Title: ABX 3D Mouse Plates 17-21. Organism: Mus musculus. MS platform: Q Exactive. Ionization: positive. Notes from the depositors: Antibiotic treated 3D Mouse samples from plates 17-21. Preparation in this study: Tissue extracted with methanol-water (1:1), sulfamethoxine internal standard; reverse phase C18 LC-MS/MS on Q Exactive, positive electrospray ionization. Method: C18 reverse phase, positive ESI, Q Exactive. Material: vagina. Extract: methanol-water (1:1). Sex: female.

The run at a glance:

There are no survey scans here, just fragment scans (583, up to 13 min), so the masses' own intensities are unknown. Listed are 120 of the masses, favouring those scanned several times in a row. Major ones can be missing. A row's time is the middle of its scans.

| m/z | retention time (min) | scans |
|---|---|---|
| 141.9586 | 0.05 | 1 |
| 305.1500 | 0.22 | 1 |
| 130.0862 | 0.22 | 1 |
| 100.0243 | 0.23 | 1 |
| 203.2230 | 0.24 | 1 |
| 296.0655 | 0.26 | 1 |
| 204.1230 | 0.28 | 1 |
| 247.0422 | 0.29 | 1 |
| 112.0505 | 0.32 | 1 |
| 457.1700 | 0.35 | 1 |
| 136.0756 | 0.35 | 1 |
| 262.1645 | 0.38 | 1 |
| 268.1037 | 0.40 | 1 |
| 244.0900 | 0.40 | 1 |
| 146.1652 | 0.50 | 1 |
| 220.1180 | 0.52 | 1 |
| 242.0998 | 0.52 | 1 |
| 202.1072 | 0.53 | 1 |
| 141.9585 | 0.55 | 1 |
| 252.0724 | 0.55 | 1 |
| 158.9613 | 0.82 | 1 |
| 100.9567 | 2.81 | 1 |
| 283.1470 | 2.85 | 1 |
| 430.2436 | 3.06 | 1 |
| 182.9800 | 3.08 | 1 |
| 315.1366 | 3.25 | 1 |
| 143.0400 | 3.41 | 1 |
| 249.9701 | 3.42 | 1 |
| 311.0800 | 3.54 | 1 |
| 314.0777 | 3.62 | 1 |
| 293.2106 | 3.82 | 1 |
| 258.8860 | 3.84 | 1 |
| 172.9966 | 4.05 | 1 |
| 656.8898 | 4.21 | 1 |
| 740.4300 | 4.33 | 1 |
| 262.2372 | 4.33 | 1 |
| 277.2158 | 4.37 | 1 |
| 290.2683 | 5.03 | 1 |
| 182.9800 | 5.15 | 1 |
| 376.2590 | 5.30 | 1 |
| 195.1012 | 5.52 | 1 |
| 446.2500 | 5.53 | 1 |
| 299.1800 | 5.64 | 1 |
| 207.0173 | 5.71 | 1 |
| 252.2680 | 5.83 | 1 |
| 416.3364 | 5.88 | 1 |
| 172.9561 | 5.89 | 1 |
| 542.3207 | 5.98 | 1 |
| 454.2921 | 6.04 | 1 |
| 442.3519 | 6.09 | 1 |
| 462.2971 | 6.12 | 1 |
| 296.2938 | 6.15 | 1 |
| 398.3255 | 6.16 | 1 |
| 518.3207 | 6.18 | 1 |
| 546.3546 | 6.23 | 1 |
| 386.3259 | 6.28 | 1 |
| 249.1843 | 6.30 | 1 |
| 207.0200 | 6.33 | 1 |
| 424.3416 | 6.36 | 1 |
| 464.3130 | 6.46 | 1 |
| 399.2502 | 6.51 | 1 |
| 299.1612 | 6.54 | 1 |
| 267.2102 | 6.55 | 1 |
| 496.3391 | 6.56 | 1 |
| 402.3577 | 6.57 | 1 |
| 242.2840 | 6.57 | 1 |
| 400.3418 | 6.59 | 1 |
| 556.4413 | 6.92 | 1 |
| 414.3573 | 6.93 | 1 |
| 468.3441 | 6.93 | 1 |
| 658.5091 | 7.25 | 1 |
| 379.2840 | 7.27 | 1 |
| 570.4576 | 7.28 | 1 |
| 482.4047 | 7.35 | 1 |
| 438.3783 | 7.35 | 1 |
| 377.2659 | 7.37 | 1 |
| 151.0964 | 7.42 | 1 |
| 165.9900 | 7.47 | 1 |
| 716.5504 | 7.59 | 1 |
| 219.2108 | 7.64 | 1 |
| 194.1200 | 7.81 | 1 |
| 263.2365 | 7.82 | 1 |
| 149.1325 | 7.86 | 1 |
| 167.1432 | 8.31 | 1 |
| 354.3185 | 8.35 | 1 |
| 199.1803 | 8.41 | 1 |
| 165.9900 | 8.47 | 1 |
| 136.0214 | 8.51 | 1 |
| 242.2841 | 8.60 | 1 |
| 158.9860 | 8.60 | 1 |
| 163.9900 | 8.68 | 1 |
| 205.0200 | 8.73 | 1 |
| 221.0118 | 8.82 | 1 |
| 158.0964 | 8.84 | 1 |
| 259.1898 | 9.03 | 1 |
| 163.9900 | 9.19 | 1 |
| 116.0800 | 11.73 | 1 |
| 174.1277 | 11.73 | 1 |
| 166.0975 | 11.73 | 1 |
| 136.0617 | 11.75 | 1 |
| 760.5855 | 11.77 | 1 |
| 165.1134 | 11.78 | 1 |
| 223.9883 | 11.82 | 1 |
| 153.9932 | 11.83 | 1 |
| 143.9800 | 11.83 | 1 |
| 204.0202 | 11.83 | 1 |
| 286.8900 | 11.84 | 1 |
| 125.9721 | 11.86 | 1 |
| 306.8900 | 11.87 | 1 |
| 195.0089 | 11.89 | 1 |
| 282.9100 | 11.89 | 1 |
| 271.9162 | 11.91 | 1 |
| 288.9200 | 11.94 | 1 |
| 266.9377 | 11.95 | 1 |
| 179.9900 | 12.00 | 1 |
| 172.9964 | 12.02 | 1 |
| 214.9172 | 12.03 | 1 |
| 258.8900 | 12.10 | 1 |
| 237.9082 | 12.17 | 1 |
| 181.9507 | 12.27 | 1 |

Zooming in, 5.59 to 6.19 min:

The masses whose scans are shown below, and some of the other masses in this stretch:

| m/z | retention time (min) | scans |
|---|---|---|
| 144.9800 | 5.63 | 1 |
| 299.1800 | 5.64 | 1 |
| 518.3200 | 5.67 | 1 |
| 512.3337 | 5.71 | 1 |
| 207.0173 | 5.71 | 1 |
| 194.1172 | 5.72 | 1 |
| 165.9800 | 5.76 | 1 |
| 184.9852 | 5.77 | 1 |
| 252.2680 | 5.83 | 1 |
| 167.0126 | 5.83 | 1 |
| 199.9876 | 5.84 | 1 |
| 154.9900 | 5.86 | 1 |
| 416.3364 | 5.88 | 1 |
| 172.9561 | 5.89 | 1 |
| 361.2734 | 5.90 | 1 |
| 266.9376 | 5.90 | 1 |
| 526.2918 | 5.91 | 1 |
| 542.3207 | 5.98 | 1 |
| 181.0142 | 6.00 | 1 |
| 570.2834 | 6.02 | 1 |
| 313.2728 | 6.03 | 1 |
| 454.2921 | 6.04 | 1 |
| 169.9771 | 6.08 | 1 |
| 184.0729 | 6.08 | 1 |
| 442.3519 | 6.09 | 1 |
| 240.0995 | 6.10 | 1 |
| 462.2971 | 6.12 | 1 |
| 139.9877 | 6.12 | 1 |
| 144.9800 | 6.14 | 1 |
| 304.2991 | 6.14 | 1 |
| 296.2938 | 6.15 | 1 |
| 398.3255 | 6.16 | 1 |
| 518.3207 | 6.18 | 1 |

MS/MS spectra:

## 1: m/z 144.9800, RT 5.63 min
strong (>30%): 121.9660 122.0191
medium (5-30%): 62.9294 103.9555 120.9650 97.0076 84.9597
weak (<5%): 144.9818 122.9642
Reads as inorganic or metal-containing ion. Estimated probability 0.80.

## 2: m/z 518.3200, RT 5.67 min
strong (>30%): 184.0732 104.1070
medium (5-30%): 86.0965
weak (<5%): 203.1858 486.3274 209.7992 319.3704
Formula: undetermined. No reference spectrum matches.

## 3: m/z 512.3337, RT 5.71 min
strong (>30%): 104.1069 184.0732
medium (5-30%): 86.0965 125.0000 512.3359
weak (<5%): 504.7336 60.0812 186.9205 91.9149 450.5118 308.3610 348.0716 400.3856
A weak lead: LPC 16:0;O, C24H50NO8P, [M+H]+. Estimated probability 0.97.

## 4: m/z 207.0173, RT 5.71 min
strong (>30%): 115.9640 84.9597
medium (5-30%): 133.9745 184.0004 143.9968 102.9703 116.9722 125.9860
Reads as inorganic or metal-containing ion. Estimated probability 0.80.

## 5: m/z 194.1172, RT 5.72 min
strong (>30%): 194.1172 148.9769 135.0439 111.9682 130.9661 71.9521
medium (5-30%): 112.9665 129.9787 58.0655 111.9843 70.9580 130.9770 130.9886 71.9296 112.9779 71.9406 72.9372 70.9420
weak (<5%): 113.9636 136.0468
Mass differences fit C3H9N to 135.0439. Composition C11H16NO2+; not identified further. Much of the strong signal is not assigned to this ion.

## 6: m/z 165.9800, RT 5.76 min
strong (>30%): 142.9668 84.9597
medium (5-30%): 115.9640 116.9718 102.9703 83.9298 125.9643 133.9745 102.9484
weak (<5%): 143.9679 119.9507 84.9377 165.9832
Reads as inorganic or metal-containing ion. Estimated probability 0.80.

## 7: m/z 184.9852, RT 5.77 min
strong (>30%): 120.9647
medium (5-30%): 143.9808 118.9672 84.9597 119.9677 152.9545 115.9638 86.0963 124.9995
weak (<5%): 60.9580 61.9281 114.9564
Reads as inorganic or metal-containing ion. Estimated probability 0.80.

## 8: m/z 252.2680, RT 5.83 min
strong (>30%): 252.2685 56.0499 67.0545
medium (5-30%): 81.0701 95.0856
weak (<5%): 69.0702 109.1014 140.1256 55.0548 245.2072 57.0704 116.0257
Composition C17H34N+; not identified further. Estimated probability 0.99.

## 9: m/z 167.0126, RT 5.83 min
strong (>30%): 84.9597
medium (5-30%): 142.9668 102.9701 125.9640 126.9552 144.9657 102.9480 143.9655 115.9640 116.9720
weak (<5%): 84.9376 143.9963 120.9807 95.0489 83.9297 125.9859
Reads as inorganic or metal-containing ion. Estimated probability 0.80.

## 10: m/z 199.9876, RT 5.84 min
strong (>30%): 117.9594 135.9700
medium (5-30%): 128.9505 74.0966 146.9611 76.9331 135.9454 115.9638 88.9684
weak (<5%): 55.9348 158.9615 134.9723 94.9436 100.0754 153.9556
Reads as inorganic or metal-containing ion. Estimated probability 0.80.

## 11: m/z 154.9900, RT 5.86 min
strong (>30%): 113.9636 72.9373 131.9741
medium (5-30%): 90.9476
Reads as inorganic or metal-containing ion. Estimated probability 0.80.

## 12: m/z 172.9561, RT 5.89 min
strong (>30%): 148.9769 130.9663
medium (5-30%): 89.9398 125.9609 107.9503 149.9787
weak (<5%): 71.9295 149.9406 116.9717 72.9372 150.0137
Reads as inorganic or metal-containing ion. Estimated probability 0.80.

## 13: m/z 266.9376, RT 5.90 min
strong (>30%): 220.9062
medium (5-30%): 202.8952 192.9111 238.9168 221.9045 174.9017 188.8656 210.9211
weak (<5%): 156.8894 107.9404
Reads as inorganic or metal-containing ion. Estimated probability 0.80.

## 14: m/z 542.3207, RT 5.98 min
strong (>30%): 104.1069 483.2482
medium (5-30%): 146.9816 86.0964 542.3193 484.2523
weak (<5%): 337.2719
Mass differences fit C3H9N to 483.2482. C26H50NNaO7P+; most likely C26H50NO7P as [M+Na]+. No structure assigned. Estimated probability 0.95. Class: Glycerophospholipids.

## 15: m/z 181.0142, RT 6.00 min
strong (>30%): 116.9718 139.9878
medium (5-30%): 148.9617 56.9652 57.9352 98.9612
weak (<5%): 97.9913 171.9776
Reads as inorganic or metal-containing ion. Estimated probability 0.80.

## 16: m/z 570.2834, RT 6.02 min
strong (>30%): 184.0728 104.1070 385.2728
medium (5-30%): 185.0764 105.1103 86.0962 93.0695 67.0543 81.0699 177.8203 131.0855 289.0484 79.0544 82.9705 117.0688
A weak lead: LPS 22:6, C28H44NO9P, [M+H]+. A better scan would help confirm this. Estimated probability 0.64.

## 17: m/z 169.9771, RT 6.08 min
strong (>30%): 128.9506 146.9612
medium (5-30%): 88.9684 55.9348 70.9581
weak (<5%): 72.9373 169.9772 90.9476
Reads as inorganic or metal-containing ion. Estimated probability 0.80.

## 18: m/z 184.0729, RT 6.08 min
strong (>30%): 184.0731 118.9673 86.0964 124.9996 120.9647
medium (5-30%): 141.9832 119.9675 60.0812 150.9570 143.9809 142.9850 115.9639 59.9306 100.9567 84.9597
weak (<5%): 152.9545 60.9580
Mass differences fit C3H9N to 124.9996, H3PO4 to 86.0964. Composition C5H15NO4P+; not identified further.

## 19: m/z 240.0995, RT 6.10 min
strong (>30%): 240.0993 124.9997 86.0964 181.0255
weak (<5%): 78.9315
Mass differences fit C3H9N to 181.0255. Assigned ions: 181.0255 C5H10O5P+, 124.9997 C2H6O4P+, 86.0964 C5H12N+. Tentatively C[N+](C)(C)CCOP(=O)(O)OCCC=O or a related isomer (C8H19NO5P, [M]+). Estimated probability 0.50. Class: Organic phosphoric acids and derivatives.

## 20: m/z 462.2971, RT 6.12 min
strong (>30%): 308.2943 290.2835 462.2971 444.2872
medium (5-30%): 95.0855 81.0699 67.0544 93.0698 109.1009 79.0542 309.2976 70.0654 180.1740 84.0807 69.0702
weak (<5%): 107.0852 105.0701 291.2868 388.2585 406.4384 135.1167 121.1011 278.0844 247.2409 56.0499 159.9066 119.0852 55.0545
Mass differences fit H2O to 444.2872. Likely the lipid LPE O-18:3 (C23H44NO6P, [M+H]+). Estimated probability 0.84.

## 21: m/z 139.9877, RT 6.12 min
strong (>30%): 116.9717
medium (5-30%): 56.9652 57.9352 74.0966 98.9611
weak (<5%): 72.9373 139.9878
Reads as inorganic or metal-containing ion. Estimated probability 0.80.

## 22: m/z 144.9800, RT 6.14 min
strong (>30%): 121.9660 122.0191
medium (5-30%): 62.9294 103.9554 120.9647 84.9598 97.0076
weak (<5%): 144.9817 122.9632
Reads as inorganic or metal-containing ion. Estimated probability 0.80.

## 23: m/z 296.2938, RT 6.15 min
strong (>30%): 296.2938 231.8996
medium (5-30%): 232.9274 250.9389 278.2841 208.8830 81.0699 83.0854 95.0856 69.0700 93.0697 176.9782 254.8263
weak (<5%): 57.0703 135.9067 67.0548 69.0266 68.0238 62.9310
Mass differences fit H2O to 278.2841. Best ion formula, uncertain: C19H38NO+. This spectrum alone may not be enough to confirm it.

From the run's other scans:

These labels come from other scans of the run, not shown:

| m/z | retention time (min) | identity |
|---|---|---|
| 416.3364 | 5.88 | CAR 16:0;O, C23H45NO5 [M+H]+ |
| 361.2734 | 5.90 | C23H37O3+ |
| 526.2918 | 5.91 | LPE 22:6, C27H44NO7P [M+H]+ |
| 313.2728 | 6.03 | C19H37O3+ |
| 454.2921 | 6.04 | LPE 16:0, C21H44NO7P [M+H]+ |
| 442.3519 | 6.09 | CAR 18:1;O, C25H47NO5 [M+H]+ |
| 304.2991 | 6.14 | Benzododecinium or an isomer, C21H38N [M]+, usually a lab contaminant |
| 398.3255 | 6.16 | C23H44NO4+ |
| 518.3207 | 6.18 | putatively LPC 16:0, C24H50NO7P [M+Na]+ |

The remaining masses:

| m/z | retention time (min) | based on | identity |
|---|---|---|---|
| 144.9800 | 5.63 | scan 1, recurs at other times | probably an inorganic or metal-containing ion (perhaps background, or a peak's tail) |
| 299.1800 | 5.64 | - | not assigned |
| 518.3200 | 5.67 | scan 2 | not assigned |
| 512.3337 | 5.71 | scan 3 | tentatively LPC 16:0;O, C24H50NO8P [M+H]+ |
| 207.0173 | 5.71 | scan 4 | probably an inorganic or metal-containing ion |
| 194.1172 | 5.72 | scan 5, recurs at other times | probably C11H16NO2+ (the spectrum may be mixed) (perhaps background, or a peak's tail) |
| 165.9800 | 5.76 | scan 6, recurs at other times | probably an inorganic or metal-containing ion (perhaps background, or a peak's tail) |
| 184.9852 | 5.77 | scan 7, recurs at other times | probably an inorganic or metal-containing ion (perhaps background, or a peak's tail) |
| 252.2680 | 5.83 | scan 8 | C17H34N+ |
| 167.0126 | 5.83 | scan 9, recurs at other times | probably an inorganic or metal-containing ion (perhaps background, or a peak's tail) |
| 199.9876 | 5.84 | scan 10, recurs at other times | probably an inorganic or metal-containing ion (perhaps background, or a peak's tail) |
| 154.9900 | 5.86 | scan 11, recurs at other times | probably an inorganic or metal-containing ion (perhaps background, or a peak's tail) |
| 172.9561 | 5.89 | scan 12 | probably an inorganic or metal-containing ion |
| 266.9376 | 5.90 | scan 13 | probably an inorganic or metal-containing ion |
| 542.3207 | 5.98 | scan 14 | probably C26H50NO7P [M+Na]+ |
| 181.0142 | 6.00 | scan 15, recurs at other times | probably an inorganic or metal-containing ion (perhaps background, or a peak's tail) |
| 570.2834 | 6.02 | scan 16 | tentatively LPS 22:6, C28H44NO9P [M+H]+ |
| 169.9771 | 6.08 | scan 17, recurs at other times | probably an inorganic or metal-containing ion (perhaps background, or a peak's tail) |
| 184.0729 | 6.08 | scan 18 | probably C5H15NO4P+ |
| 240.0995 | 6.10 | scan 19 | tentatively C[N+](C)(C)CCOP(=O)(O)OCCC=O or an isomer, C8H19NO5P [M]+ |
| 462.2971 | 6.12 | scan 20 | likely LPE O-18:3, C23H44NO6P [M+H]+ |
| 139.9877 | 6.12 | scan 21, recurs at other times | probably an inorganic or metal-containing ion (perhaps background, or a peak's tail) |
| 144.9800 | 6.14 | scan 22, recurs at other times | probably an inorganic or metal-containing ion (perhaps background, or a peak's tail) |
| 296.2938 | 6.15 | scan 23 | tentatively C19H38NO+ |